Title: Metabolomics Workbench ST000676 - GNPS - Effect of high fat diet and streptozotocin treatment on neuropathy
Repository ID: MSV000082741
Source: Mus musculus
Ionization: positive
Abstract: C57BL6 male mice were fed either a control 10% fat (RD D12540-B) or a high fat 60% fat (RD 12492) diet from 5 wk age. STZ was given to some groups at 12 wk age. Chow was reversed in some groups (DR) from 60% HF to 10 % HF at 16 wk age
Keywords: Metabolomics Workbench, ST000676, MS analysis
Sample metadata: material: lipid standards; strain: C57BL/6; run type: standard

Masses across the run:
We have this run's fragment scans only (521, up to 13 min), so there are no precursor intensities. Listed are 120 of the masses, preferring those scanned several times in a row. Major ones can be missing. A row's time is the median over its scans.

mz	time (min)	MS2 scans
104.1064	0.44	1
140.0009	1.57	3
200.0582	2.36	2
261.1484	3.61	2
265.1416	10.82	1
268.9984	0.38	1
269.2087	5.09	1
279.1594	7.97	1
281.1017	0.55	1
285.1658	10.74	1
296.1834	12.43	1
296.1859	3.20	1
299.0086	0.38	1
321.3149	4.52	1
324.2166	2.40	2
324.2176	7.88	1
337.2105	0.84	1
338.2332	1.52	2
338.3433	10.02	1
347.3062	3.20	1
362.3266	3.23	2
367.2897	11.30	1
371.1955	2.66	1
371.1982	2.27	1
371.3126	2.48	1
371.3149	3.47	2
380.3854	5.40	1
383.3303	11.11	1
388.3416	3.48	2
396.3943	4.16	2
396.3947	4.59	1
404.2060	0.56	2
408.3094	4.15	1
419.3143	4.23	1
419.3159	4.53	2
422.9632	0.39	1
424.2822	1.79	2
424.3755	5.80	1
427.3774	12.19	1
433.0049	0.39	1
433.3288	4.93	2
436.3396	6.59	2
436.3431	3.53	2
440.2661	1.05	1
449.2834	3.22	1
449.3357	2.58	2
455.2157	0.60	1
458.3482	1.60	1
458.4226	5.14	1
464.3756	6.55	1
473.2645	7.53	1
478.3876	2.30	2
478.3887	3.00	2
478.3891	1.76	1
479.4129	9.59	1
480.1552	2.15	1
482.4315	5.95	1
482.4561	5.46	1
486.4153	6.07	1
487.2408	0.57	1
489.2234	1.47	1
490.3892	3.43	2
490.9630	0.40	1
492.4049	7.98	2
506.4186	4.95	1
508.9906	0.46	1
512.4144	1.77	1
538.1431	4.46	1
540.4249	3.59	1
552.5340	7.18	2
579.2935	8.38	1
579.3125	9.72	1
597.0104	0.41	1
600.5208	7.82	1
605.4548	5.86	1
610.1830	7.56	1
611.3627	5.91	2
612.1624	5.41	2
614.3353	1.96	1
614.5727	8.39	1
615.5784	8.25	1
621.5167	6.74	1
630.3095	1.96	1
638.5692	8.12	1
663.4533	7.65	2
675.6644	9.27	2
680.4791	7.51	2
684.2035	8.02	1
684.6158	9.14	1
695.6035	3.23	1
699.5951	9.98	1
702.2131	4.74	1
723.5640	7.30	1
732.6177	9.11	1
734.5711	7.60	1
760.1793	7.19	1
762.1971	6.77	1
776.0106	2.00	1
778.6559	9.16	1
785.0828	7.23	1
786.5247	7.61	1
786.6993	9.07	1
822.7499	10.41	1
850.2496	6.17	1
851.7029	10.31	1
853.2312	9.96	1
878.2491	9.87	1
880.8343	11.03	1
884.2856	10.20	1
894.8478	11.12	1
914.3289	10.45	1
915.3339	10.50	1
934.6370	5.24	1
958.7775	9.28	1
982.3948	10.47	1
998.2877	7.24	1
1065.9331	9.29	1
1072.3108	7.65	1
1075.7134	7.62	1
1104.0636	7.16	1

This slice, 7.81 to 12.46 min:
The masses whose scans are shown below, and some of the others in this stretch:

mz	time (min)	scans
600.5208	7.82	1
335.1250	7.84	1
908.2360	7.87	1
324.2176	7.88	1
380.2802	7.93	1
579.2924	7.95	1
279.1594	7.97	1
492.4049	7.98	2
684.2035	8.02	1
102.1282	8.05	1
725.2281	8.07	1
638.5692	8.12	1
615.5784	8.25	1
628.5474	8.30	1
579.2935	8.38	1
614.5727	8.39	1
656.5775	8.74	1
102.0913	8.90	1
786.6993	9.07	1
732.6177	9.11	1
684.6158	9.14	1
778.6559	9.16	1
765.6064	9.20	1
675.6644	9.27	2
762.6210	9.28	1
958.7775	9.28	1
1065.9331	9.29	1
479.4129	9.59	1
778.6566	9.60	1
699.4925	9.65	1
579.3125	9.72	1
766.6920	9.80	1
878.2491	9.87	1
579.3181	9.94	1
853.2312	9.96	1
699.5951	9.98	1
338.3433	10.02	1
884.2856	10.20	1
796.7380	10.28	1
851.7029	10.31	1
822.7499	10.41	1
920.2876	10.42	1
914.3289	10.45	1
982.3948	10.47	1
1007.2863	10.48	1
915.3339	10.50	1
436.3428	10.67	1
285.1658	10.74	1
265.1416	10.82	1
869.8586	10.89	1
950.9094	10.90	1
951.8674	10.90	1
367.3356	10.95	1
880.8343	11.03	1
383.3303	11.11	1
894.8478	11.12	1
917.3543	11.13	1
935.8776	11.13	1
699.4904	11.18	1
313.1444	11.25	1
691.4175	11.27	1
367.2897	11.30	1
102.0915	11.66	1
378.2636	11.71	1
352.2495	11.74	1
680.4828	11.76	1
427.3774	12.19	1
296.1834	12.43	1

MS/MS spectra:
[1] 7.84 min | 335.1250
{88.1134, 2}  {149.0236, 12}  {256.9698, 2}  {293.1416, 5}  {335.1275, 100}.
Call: [M+Na]+ of C19H20O4; probably Benzyl butyl phthalate, CCCCOC(=O)c1ccccc1C(=O)OCc1ccccc1 or a near isomer. (p = 0.79) Class: Benzene and substituted derivatives. Another ion of the same compound would help confirm this.

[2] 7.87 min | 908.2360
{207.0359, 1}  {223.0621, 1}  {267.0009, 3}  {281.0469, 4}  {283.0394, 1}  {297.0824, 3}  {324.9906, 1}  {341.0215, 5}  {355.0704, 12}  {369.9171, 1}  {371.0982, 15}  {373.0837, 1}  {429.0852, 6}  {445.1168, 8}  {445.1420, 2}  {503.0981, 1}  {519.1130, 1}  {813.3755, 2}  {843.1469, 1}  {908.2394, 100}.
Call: Likely siloxane background ion. (p = 0.95)

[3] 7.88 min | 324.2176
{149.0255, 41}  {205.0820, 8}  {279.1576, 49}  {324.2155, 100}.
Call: Neutral losses: C2H7N to 279.1576. Composition C18H30NO4+; not identified further. This scan alone may not settle the call. (p = 0.96)

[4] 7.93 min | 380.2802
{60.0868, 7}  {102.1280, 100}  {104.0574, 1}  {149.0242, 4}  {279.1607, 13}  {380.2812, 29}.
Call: Tentative formulas, best first: C22H38NO4+, score 0.59. If right, neutral C22H37NO4, [M+H]+. If C22H38NO4+: fragment formulas: 279.1607 C16H23O4+, 102.1280 C6H16N+.

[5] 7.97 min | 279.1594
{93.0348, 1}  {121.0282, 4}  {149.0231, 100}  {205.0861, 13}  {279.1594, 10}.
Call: Assigned ions: 205.0861 C12H13O3+, 149.0231 C8H5O3+, 121.0282 C7H5O2+. C16H23O4+; most likely C16H22O4 as [M+H]+. No structure assigned. (p = 0.90). Class: Benzene and substituted derivatives.
Structure candidates for C16H22O4 [M+H]+, most likely first:
  32% Dibutyl phthalate, CCCCOC(=O)c1ccccc1C(=O)OCCCC
  8% Butyl isobutyl phthalate, CCCCOC(=O)c1ccccc1C(=O)OCC(C)C
  8% Octyl hydrogen phthalate, CCCCCCCCOC(=O)c1ccccc1C(=O)O
  8% Diisobutyl phthalate, CC(C)COC(=O)c1ccccc1C(=O)OCC(C)C
  44% none of these

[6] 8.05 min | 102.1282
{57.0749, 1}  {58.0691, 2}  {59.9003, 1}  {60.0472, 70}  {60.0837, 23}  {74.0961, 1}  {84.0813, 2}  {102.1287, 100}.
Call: Tentative composition C6H16N+.

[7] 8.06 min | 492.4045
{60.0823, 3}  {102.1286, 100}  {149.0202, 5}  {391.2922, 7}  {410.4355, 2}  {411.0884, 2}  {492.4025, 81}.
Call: Tentative composition C30H54NO4+. (p = 0.75)

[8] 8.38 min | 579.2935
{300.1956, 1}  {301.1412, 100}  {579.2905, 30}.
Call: Tentative composition C32H44NaO8+. This scan alone may not settle the call. (p = 0.86)

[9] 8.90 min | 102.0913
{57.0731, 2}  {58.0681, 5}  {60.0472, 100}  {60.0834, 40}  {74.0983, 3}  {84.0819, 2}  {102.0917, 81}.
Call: Tentative composition C5H12NO+.

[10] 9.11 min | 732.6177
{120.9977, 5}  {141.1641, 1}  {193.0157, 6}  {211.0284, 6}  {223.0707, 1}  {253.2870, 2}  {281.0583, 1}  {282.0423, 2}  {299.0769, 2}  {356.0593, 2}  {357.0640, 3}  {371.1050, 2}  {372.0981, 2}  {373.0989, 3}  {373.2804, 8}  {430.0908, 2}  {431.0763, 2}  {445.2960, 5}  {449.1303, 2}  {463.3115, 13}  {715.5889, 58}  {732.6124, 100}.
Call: Neutral losses: NH3 to 715.5889. Peaks explained: 715.5889 C42H83O6S+, 463.3115 C24H47O6S+. C42H86NO6S+; most likely C42H82O6S as [M+NH4]+. No structure assigned. (p = 0.74).
Structure candidates for C42H82O6S [M+NH4]+, most likely first:
  36% octadecyl 3-(3-octadecoxy-3-oxopropyl)sulfonylpropanoate, CCCCCCCCCCCCCCCCCCOC(=O)CCS(=O)(=O)CCC(=O)OCCCCCCCCCCCCCCCCCC
  6% CC(C)CCCCCCCCCCCCCCCOC(=O)CCS(=O)(=O)CCC(=O)OCCCCCCCCCCCCCCCC(C)C (in silico)
  58% none of these

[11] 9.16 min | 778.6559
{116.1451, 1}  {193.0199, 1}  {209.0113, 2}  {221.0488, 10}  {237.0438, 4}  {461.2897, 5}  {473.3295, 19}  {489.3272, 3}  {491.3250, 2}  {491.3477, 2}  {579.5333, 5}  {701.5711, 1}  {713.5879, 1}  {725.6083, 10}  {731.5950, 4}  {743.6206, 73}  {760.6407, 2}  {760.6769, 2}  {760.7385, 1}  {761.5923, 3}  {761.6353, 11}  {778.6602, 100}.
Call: Neutral losses: NH3 to 761.6353, H2O + NH3 to 743.6206.

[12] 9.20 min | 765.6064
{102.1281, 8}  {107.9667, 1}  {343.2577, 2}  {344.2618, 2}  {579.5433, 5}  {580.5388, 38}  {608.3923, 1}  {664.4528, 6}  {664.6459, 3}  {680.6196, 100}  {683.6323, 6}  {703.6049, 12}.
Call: Tentative composition C47H82NaO6+. Another ion of the same compound would help confirm this.

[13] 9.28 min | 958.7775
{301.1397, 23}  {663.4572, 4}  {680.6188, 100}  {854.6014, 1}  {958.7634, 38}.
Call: Tentative composition C56H105NNaO9+. Another ion of the same compound would help confirm this. (p = 0.52)

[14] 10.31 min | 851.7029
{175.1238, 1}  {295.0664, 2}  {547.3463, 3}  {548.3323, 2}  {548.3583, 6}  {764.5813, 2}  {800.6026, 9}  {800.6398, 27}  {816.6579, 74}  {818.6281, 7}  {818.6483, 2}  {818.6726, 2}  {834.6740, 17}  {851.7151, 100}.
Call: Tentative composition C53H96NaO6+. Another ion of the same compound would help confirm this.

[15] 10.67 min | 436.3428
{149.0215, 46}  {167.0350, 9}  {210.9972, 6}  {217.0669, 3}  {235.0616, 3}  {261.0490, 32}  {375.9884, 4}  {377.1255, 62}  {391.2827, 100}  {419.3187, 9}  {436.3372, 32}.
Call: Neutral losses: C2H7N to 391.2827. C26H46NO4+; most likely C26H42O4 as [M+NH4]+. No structure assigned. (p = 0.86) Class: Benzene and substituted derivatives. This scan alone may not settle the call.

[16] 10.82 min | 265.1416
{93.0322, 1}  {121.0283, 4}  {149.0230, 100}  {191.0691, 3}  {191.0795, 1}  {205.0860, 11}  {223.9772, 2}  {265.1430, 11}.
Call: Fragment formulas: 205.0860 C12H13O3+, 149.0230 C8H5O3+. Tentatively CCCCOC(=O)c1ccccc1C(=O)OCCC or a related isomer (C15H20O4, [M+H]+). (p = 0.51). Class: Benzene and substituted derivatives.
Structure candidates for C15H20O4 [M+H]+, most likely first:
  26% CCCCOC(=O)c1ccccc1C(=O)OCCC
  74% none of these

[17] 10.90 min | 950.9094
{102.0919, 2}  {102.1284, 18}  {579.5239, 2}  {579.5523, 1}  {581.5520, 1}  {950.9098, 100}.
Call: Tentative composition C60H120NO6+. (p = 0.77)

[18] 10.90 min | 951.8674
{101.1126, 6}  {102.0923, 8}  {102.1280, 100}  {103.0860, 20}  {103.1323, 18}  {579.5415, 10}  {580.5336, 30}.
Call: Fragments with one fitting formula: 103.0860 C4H11N2O+, 102.1280 C6H16N+.

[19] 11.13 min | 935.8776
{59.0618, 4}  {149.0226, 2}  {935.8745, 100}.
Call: Tentative composition C58H115N2O6+. Another ion of the same compound would help confirm this. (p = 0.65)

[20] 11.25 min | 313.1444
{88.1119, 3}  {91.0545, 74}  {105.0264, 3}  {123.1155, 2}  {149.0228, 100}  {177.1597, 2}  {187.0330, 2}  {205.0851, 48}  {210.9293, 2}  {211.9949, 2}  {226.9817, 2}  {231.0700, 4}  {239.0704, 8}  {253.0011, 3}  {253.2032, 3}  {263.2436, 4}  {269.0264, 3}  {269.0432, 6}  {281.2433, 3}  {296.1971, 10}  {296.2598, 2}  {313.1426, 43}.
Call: Fragments: 149.0228 C8H5O3+, 91.0545 C7H7+. [M+H]+ of C19H20O4; probably Benzyl butyl phthalate, CCCCOC(=O)c1ccccc1C(=O)OCc1ccccc1 or a near isomer. (p = 0.79). Class: Benzene and substituted derivatives.
Structure candidates for C19H20O4 [M+H]+, most likely first:
  44% Benzyl butyl phthalate, CCCCOC(=O)c1ccccc1C(=O)OCc1ccccc1
  56% none of these

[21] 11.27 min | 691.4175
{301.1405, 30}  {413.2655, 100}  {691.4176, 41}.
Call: Tentative composition C40H60NaO8+. This scan alone may not settle the call. (p = 0.90)

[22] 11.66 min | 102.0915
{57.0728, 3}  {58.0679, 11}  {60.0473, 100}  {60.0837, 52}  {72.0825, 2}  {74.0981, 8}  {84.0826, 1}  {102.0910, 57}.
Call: Tentative composition C5H12NO+.

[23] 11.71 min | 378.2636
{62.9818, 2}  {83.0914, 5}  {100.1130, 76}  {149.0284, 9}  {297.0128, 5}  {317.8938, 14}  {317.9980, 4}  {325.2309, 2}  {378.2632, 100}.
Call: Tentative composition C22H36NO4+. (p = 0.66)

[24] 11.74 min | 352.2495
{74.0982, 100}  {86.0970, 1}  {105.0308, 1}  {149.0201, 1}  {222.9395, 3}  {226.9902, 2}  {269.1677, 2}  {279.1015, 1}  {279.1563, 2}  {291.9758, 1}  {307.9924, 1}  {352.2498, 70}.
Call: Composition C20H34NO4+; not identified further. This scan alone may not settle the call.

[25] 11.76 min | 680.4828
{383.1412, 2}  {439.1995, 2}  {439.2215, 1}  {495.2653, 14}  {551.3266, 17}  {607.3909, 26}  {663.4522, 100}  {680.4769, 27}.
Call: Neutral losses: NH3 to 663.4522. Fragments: 663.4522 C42H64O4P+, 607.3909 C38H56O4P+. [M+NH4]+ of C42H63O4P; probably Tris(2,4-di-tert-butylphenyl)phosphate, CC(C)(C)c1ccc(OP(=O)(Oc2ccc(C(C)(C)C)cc2C(C)(C)C)Oc2ccc(C(C)(C)C)cc2C(C)(C)C)c(C(C)(C)C)c1 or a near isomer. (p = 0.75). Class: Organic phosphoric acids and derivatives.
Structure candidates for C42H63O4P [M+NH4]+, most likely first:
  36% Tris(2,4-di-tert-butylphenyl)phosphate, CC(C)(C)c1ccc(OP(=O)(Oc2ccc(C(C)(C)C)cc2C(C)(C)C)Oc2ccc(C(C)(C)C)cc2C(C)(C)C)c(C(C)(C)C)c1
  64% none of these

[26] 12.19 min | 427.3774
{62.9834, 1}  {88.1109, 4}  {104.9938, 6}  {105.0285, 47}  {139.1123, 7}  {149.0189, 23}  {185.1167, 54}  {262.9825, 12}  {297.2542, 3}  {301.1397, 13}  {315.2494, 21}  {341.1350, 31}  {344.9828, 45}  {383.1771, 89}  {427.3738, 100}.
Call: Composition C26H51O4+; not identified further.

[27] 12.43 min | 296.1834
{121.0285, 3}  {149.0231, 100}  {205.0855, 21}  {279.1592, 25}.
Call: Neutral losses: NH3 to 279.1592. Peaks explained: 279.1592 C16H23O4+, 149.0231 C8H5O3+. [M+NH4]+ of C16H22O4; probably Dibutyl phthalate, CCCCOC(=O)c1ccccc1C(=O)OCCCC or a near isomer. (p = 0.90). Class: Benzene and substituted derivatives.
Structure candidates for C16H22O4 [M+NH4]+, most likely first:
  45% Dibutyl phthalate, CCCCOC(=O)c1ccccc1C(=O)OCCCC
  3% Diisobutyl phthalate, CC(C)COC(=O)c1ccccc1C(=O)OCC(C)C
  52% none of these

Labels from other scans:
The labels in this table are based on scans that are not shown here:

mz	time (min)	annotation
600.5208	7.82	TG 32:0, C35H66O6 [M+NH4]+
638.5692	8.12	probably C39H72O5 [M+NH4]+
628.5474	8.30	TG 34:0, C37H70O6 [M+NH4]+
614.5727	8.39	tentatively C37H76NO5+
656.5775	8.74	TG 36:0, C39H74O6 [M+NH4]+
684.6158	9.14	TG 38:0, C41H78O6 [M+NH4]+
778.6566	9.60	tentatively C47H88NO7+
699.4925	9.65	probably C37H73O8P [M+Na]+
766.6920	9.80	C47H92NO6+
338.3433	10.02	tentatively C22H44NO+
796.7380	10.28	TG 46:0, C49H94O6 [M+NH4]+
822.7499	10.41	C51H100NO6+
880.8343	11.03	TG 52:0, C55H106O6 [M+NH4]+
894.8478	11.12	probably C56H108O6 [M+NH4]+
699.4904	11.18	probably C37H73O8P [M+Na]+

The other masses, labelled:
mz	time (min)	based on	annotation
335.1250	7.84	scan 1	likely Benzyl butyl phthalate or an isomer, C19H20O4 [M+Na]+, usually a lab contaminant
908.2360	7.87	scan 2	probably a siloxane background ion
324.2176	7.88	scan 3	probably C18H30NO4+
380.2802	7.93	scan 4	not assigned
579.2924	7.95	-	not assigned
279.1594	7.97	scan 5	probably C16H22O4 [M+H]+
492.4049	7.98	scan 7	tentatively C30H54NO4+
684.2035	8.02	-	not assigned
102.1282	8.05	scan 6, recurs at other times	tentatively C6H16N+ (perhaps background, or a peak's tail)
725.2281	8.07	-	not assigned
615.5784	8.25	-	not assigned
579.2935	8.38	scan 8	tentatively C32H44NaO8+
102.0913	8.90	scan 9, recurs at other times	tentatively C5H12NO+ (perhaps background, or a peak's tail)
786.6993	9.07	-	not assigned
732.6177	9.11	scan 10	probably C42H82O6S [M+NH4]+
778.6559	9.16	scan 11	not assigned
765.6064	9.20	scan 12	tentatively C47H82NaO6+
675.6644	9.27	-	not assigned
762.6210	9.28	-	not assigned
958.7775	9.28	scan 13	tentatively C56H105NNaO9+
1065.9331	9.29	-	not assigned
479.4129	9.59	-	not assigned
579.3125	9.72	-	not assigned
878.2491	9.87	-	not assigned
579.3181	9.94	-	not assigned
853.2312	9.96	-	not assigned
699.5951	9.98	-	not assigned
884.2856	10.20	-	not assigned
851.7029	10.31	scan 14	tentatively C53H96NaO6+
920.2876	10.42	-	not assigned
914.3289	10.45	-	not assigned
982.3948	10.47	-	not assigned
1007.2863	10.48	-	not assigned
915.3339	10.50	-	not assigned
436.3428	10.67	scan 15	probably C26H42O4 [M+NH4]+
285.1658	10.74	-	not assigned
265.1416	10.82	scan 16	tentatively CCCCOC(=O)c1ccccc1C(=O)OCCC or an isomer, C15H20O4 [M+H]+, usually a lab contaminant
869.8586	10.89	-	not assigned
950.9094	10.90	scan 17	tentatively C60H120NO6+
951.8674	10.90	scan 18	not assigned
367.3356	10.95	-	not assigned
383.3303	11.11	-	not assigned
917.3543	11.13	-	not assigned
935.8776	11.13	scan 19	tentatively C58H115N2O6+
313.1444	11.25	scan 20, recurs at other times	likely Benzyl butyl phthalate or an isomer, C19H20O4 [M+H]+, usually a lab contaminant (perhaps background, or a peak's tail)
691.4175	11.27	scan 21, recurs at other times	tentatively C40H60NaO8+ (perhaps background, or a peak's tail)
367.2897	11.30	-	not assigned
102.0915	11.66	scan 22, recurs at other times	tentatively C5H12NO+ (perhaps background, or a peak's tail)
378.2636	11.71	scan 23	tentatively C22H36NO4+
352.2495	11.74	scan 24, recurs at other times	probably C20H34NO4+ (perhaps background, or a peak's tail)
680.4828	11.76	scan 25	likely Tris(2,4-di-tert-butylphenyl)phosphate or an isomer, C42H63O4P [M+NH4]+, usually a lab contaminant
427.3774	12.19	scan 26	probably C26H51O4+
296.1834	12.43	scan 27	likely Dibutyl phthalate or an isomer, C16H22O4 [M+NH4]+, usually a lab contaminant